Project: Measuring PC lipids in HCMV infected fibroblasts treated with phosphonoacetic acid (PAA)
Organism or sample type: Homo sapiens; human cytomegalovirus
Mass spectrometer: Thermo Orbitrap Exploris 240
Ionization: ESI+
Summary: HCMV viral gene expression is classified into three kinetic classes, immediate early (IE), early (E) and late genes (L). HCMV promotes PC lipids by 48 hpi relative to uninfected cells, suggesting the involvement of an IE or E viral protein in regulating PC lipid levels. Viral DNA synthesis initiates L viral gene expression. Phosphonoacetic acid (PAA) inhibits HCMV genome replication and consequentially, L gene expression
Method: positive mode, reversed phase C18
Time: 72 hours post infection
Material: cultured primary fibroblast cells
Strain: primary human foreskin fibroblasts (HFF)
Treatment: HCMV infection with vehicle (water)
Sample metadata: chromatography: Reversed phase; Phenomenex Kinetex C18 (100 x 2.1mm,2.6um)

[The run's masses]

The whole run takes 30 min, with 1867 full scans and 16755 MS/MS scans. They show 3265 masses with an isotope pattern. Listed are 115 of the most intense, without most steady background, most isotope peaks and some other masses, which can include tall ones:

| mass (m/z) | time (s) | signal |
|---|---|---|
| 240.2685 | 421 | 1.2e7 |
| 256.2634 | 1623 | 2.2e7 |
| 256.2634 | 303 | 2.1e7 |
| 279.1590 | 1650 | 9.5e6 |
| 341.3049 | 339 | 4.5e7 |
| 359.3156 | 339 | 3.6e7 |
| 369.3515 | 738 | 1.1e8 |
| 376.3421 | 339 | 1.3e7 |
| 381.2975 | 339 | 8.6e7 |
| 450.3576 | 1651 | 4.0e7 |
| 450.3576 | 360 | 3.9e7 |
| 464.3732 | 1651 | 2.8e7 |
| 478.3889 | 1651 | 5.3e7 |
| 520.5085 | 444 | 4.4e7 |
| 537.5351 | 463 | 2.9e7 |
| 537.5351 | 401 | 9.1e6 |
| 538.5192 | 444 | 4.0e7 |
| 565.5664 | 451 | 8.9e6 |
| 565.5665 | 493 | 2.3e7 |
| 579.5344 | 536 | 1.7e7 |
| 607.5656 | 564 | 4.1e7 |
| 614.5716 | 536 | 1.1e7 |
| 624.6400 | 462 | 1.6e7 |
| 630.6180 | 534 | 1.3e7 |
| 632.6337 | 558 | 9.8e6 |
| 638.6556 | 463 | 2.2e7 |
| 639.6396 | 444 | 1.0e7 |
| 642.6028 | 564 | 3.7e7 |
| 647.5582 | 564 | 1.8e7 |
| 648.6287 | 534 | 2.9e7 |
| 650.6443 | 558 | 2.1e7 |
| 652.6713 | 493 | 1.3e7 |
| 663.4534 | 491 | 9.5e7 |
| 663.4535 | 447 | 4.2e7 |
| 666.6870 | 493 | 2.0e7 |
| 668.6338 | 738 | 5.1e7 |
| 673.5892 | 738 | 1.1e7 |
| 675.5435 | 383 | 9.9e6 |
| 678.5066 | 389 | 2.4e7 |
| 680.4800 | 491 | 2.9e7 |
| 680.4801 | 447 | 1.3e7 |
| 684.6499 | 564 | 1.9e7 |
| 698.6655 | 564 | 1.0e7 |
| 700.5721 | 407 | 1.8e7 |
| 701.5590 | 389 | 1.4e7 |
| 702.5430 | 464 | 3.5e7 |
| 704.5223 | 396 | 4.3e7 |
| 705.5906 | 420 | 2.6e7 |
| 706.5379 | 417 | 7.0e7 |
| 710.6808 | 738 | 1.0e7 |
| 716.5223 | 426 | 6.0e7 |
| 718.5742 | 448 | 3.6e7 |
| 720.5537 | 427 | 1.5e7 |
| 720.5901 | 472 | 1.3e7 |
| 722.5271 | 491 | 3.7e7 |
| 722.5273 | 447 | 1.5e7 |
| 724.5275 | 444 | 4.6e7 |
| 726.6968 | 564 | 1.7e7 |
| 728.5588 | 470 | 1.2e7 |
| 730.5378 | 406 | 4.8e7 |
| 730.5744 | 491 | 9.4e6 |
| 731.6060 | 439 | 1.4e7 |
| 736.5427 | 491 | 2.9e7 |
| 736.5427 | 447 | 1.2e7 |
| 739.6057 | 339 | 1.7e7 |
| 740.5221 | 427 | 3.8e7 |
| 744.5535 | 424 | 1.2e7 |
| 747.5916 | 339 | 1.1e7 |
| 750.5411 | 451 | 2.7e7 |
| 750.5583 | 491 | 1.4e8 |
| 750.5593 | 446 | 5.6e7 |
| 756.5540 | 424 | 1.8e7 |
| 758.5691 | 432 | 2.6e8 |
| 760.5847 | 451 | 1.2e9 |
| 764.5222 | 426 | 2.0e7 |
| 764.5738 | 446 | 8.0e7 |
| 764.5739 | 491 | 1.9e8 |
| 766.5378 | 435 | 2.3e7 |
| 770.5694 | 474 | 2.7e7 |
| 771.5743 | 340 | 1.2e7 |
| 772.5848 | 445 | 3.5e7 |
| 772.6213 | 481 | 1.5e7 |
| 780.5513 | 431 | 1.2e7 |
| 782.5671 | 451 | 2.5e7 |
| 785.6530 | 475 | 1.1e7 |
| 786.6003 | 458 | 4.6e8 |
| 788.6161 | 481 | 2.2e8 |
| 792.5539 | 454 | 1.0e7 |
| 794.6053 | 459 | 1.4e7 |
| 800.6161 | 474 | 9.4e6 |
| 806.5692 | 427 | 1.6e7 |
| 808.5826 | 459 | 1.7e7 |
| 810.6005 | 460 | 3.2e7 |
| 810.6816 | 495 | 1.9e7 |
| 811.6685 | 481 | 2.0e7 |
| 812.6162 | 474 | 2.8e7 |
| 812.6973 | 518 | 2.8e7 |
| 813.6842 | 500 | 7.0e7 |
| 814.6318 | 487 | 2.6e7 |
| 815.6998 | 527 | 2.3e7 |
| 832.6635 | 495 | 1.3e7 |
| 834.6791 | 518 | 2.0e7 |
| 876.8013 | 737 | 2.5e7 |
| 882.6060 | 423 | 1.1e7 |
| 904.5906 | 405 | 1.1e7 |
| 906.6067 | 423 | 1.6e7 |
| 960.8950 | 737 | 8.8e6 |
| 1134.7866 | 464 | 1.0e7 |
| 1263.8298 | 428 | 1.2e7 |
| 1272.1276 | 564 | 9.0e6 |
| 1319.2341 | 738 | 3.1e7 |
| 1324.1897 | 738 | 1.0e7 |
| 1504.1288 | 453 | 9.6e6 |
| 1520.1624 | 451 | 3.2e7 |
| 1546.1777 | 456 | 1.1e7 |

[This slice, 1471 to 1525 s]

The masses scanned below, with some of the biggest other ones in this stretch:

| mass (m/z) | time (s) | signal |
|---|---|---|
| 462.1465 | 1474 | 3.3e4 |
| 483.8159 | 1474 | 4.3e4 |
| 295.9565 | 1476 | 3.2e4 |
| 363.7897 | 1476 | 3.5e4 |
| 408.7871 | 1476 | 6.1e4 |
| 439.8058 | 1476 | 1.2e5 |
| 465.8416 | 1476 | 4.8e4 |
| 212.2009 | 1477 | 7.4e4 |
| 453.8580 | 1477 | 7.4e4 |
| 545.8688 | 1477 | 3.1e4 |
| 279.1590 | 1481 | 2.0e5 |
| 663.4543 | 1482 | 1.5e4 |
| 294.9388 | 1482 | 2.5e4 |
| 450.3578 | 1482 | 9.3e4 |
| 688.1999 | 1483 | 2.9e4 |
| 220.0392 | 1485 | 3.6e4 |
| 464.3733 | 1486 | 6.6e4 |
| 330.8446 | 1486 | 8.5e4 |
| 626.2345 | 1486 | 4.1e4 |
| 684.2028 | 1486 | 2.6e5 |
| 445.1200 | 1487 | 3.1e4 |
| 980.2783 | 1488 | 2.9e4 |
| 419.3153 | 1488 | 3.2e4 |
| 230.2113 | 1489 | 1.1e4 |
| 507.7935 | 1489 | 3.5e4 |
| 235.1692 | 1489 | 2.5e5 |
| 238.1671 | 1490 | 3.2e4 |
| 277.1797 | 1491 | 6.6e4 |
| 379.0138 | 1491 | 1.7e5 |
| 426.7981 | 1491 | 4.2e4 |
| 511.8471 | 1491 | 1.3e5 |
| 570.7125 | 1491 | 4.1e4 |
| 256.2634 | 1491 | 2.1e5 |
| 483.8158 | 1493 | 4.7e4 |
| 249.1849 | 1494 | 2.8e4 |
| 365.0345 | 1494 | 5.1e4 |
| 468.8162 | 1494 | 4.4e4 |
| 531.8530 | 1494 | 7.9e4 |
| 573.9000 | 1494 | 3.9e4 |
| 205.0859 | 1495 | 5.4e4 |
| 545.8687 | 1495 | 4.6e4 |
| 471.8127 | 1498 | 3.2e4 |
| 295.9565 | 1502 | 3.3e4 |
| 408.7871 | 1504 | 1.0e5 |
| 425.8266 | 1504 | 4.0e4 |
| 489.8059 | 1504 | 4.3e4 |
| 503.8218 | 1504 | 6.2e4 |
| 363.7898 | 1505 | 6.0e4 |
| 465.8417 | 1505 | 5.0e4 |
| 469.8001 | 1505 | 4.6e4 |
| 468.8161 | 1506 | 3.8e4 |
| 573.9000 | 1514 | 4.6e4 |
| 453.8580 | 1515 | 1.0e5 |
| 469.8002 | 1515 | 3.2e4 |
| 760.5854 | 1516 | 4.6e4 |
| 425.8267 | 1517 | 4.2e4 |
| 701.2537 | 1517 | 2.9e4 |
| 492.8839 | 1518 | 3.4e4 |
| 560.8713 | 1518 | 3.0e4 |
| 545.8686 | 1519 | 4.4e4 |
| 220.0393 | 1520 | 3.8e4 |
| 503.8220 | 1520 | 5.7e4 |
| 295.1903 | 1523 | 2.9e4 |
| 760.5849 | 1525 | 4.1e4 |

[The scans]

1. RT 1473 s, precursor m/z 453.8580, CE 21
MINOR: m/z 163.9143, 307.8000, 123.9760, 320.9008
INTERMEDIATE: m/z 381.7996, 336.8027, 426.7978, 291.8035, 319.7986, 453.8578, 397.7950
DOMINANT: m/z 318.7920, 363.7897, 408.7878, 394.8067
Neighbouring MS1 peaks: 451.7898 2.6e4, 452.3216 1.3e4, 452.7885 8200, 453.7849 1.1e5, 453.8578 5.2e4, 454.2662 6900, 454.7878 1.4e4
Likely inorganic or metal-containing ion. (p = 0.80) The spectrum may be mixed.

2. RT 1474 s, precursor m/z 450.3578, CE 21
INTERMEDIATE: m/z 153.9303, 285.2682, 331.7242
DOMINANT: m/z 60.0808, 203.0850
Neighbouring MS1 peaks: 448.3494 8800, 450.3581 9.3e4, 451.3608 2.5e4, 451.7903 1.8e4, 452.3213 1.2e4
Best ion formula, uncertain: C27H48NO4+.

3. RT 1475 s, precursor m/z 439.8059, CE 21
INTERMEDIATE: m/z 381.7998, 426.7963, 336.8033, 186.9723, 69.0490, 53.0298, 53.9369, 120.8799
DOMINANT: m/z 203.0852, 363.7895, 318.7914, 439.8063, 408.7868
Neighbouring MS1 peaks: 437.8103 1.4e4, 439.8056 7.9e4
Likely inorganic or metal-containing ion. (p = 0.80)

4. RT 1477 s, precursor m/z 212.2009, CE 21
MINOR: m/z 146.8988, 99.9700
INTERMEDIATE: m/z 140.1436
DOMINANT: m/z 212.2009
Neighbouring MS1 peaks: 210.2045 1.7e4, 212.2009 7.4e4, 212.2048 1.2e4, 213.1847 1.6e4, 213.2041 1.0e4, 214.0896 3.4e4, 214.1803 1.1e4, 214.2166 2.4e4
Composition C13H26NO+; not identified further. (p = 0.96).
Peak assignments: 140.1436 C9H18N+ (loss of C4H8O); 212.2009 C13H26NO+ (precursor)

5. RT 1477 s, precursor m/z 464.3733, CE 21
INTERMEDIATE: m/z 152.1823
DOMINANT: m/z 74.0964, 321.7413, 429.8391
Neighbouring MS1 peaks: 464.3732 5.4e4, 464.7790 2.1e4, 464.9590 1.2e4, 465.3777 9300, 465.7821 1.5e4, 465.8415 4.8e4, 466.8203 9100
Best ion formula, uncertain: C28H50NO4+. A better scan would help confirm this. Some main peaks are unassigned, so the spectrum may be mixed.

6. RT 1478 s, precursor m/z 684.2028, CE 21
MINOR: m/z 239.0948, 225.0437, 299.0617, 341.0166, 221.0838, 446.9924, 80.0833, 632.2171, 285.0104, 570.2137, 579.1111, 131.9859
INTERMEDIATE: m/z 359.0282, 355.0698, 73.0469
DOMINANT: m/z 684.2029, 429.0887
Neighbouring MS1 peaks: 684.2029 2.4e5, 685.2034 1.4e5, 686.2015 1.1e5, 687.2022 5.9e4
Likely siloxane background ion. (p = 0.95)

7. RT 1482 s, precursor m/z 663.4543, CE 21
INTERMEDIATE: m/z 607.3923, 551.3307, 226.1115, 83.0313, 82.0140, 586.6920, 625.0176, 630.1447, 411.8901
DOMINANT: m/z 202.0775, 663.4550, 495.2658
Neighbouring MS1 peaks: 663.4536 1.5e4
Best ion formula, uncertain: C42H64O4P+. (p = 0.74).
Ranked candidates for C42H63O4P [M+H]+: Tris(2,4-di-tert-butylphenyl)phosphate, CC(C)(C)c1ccc(OP(=O)(Oc2ccc(C(C)(C)C)cc2C(C)(C)C)Oc2ccc(C(C)(C)C)cc2C(C)(C)C)c(C(C)(C)C)c1 (0.49); other (0.51)
Peak assignments: 202.0775 C16H10+•; 495.2658 C30H40O4P+; 607.3923 C38H56O4P+ (loss of C4H8); 663.4550 C42H64O4P+ (precursor)

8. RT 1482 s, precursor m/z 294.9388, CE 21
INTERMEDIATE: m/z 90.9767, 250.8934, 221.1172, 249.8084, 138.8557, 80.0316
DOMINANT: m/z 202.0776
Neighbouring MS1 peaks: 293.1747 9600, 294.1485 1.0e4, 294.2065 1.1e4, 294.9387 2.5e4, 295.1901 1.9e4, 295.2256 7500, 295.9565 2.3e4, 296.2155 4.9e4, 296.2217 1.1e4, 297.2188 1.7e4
Likely salt cluster ion. A better scan would help confirm this. (p = 0.94) The spectrum may be mixed.

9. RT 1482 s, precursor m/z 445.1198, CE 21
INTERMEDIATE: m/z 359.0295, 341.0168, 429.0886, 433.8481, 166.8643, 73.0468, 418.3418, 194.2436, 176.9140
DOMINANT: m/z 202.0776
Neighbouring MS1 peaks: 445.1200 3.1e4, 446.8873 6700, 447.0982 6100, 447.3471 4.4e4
Likely siloxane background ion. (p = 0.95)

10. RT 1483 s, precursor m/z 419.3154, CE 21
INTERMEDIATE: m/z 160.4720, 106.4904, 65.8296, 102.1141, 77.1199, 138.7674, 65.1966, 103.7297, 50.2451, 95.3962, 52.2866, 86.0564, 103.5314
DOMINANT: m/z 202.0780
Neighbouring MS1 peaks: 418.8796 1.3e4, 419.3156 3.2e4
Best ion formula, uncertain: C26H43O4+. Some main peaks are unassigned, so the spectrum may be mixed.

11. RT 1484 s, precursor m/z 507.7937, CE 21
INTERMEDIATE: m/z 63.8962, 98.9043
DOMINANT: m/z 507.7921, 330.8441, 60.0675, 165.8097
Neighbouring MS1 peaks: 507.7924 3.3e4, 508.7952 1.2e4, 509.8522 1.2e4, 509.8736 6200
Likely inorganic or metal-containing ion. (p = 0.65)

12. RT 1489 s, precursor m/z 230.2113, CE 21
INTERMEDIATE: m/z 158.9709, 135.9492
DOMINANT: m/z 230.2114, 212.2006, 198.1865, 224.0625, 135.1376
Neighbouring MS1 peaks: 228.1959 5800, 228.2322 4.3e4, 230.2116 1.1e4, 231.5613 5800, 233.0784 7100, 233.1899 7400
Best ion formula, uncertain: C13H28NO2+.

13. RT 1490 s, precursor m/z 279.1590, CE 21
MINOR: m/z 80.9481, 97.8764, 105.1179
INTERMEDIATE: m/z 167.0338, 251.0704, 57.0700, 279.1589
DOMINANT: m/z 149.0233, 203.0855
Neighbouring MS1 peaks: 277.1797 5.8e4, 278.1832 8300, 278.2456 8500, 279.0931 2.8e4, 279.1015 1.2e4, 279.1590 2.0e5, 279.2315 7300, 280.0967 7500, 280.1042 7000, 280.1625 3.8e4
Likely formula C16H22O4 ([M+H]+, ion C16H23O4+). (p = 0.83). Class: Benzene and substituted derivatives. A better scan would help confirm this.
Ranked candidates for C16H22O4 [M+H]+: Octyl hydrogen phthalate, CCCCCCCCOC(=O)c1ccccc1C(=O)O (0.19); Diisobutyl phthalate, CC(C)COC(=O)c1ccccc1C(=O)OCC(C)C (0.05); O=C1CCC2(CC1)OOC1(O2)C2CC3CC(C2)CC1C3 (0.03); other (0.73)
Peak assignments: 57.0700 C4H9+; 149.0233 C8H5O3+; 167.0338 C8H7O4+; 279.1589 C16H23O4+ (precursor)

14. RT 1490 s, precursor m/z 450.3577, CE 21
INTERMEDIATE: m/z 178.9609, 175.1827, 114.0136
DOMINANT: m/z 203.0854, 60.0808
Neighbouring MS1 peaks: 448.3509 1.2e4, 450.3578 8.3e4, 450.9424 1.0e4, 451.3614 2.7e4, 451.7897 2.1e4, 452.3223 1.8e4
Best ion formula, uncertain: C27H48NO4+. A better scan would help confirm this.

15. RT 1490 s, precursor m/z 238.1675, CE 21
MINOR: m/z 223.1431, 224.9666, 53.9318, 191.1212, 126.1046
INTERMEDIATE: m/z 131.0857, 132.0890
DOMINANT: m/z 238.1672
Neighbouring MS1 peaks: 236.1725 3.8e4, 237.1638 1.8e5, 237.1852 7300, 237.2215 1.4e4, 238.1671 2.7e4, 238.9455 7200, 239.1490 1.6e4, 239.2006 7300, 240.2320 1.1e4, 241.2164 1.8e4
Composition C18H21+; not identified further. The selected precursor is its M+1 isotope peak.

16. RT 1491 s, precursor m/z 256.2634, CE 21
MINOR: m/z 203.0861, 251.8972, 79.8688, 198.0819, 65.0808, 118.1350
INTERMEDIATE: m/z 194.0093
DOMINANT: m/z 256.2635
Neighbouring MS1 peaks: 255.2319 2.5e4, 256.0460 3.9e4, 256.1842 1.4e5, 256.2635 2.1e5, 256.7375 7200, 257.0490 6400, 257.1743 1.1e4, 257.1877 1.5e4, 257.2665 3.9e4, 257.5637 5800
Best ion formula, uncertain: C16H34NO+. This ion alone may not settle the call.

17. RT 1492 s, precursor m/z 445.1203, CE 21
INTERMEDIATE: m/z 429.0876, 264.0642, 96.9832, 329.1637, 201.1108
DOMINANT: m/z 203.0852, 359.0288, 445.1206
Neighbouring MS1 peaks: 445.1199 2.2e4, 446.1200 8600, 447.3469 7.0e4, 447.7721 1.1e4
Likely siloxane background ion. A better scan would help confirm this. (p = 0.93)

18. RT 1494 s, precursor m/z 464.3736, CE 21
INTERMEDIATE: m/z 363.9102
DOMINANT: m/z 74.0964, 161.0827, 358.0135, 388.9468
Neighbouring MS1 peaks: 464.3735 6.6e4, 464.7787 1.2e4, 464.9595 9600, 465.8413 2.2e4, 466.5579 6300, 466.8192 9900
Best ion formula, uncertain: C28H50NO4+. (p = 0.54).
Peak assignments: 74.0964 C4H12N+; 161.0827 C10H11NO+•

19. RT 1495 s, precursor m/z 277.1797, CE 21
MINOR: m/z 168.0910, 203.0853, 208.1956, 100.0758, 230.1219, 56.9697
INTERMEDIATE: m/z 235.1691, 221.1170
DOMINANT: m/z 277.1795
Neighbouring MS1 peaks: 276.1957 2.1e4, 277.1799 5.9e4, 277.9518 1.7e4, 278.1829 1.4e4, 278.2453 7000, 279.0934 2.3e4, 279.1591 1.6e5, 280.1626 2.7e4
Best ion formula, uncertain: C17H25O3+.

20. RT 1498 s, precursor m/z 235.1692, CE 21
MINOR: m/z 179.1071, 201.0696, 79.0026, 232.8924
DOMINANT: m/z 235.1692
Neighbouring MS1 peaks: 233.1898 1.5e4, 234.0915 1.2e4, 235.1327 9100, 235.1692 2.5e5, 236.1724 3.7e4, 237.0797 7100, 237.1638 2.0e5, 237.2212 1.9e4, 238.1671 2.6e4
Best ion formula, uncertain: C15H23O2+.

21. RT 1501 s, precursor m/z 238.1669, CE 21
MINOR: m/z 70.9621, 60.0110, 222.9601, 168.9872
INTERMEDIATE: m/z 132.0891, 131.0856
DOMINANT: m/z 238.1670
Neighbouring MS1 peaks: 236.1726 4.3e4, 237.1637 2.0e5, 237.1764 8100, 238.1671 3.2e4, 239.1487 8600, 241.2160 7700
Composition C18H21+; not identified further. The selected precursor is its M+1 isotope peak.

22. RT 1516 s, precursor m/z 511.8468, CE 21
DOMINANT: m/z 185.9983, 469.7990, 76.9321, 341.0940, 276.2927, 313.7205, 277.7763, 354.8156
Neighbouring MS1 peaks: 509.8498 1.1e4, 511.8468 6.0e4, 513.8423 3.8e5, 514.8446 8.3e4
Likely inorganic or metal-containing ion. (p = 0.65)

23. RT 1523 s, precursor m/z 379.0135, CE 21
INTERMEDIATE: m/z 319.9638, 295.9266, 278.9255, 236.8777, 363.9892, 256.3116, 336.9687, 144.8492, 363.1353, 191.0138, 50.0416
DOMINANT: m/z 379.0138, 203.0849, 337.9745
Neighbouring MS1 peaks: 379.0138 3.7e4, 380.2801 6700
Likely inorganic or metal-containing ion. (p = 0.80)

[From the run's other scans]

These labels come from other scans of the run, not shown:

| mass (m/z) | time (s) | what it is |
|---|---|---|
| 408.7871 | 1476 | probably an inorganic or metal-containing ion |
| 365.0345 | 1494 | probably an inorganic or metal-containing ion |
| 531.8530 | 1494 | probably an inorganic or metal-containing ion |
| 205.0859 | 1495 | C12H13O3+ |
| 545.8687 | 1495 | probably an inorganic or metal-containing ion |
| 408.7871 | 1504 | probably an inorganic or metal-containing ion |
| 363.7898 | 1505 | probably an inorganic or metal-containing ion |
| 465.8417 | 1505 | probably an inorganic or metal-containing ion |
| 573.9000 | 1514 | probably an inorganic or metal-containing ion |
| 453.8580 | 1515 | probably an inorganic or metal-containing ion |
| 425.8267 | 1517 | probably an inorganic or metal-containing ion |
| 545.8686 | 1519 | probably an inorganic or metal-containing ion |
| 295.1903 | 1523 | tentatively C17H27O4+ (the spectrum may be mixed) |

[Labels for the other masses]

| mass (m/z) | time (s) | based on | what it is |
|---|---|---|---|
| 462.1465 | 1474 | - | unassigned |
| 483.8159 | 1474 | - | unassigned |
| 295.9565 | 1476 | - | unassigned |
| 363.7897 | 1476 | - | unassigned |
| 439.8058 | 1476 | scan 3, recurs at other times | probably an inorganic or metal-containing ion (perhaps background, or a peak's tail) |
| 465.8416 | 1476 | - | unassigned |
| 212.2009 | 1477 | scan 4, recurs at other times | C13H26NO+ (perhaps background, or a peak's tail) |
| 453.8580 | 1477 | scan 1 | probably an inorganic or metal-containing ion |
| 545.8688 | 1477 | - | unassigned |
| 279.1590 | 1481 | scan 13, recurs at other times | probably C16H22O4 [M+H]+ (perhaps background, or a peak's tail) |
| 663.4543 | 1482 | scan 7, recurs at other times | tentatively C42H64O4P+ (perhaps background, or a peak's tail) |
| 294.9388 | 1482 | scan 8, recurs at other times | probably a salt cluster ion (perhaps background, or a peak's tail) |
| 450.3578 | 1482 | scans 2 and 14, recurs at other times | tentatively C27H48NO4+ (perhaps background, or a peak's tail) |
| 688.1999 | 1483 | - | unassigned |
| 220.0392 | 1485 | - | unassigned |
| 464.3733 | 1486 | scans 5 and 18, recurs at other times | tentatively C28H50NO4+ (the spectrum may be mixed) (perhaps background, or a peak's tail) |
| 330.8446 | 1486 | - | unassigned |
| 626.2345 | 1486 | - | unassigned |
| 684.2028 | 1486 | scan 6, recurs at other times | probably a siloxane background ion (perhaps background, or a peak's tail) |
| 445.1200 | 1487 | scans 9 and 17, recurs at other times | probably a siloxane background ion (perhaps background, or a peak's tail) |
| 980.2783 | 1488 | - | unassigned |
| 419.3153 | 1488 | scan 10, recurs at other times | tentatively C26H43O4+ (the spectrum may be mixed) (perhaps background, or a peak's tail) |
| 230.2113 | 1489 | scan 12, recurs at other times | tentatively C13H28NO2+ (perhaps background, or a peak's tail) |
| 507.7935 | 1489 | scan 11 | probably an inorganic or metal-containing ion |
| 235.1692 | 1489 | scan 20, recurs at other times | tentatively C15H23O2+ (perhaps background, or a peak's tail) |
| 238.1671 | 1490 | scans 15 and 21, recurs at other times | perhaps an isotope peak of C18H21+ (perhaps background, or a peak's tail) |
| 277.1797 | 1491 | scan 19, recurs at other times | tentatively C17H25O3+ (perhaps background, or a peak's tail) |
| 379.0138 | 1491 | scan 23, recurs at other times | probably an inorganic or metal-containing ion (perhaps background, or a peak's tail) |
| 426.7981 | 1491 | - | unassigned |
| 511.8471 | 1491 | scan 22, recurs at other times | probably an inorganic or metal-containing ion (perhaps background, or a peak's tail) |
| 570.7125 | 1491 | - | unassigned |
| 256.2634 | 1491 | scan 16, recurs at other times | tentatively C16H34NO+ (perhaps background, or a peak's tail) |
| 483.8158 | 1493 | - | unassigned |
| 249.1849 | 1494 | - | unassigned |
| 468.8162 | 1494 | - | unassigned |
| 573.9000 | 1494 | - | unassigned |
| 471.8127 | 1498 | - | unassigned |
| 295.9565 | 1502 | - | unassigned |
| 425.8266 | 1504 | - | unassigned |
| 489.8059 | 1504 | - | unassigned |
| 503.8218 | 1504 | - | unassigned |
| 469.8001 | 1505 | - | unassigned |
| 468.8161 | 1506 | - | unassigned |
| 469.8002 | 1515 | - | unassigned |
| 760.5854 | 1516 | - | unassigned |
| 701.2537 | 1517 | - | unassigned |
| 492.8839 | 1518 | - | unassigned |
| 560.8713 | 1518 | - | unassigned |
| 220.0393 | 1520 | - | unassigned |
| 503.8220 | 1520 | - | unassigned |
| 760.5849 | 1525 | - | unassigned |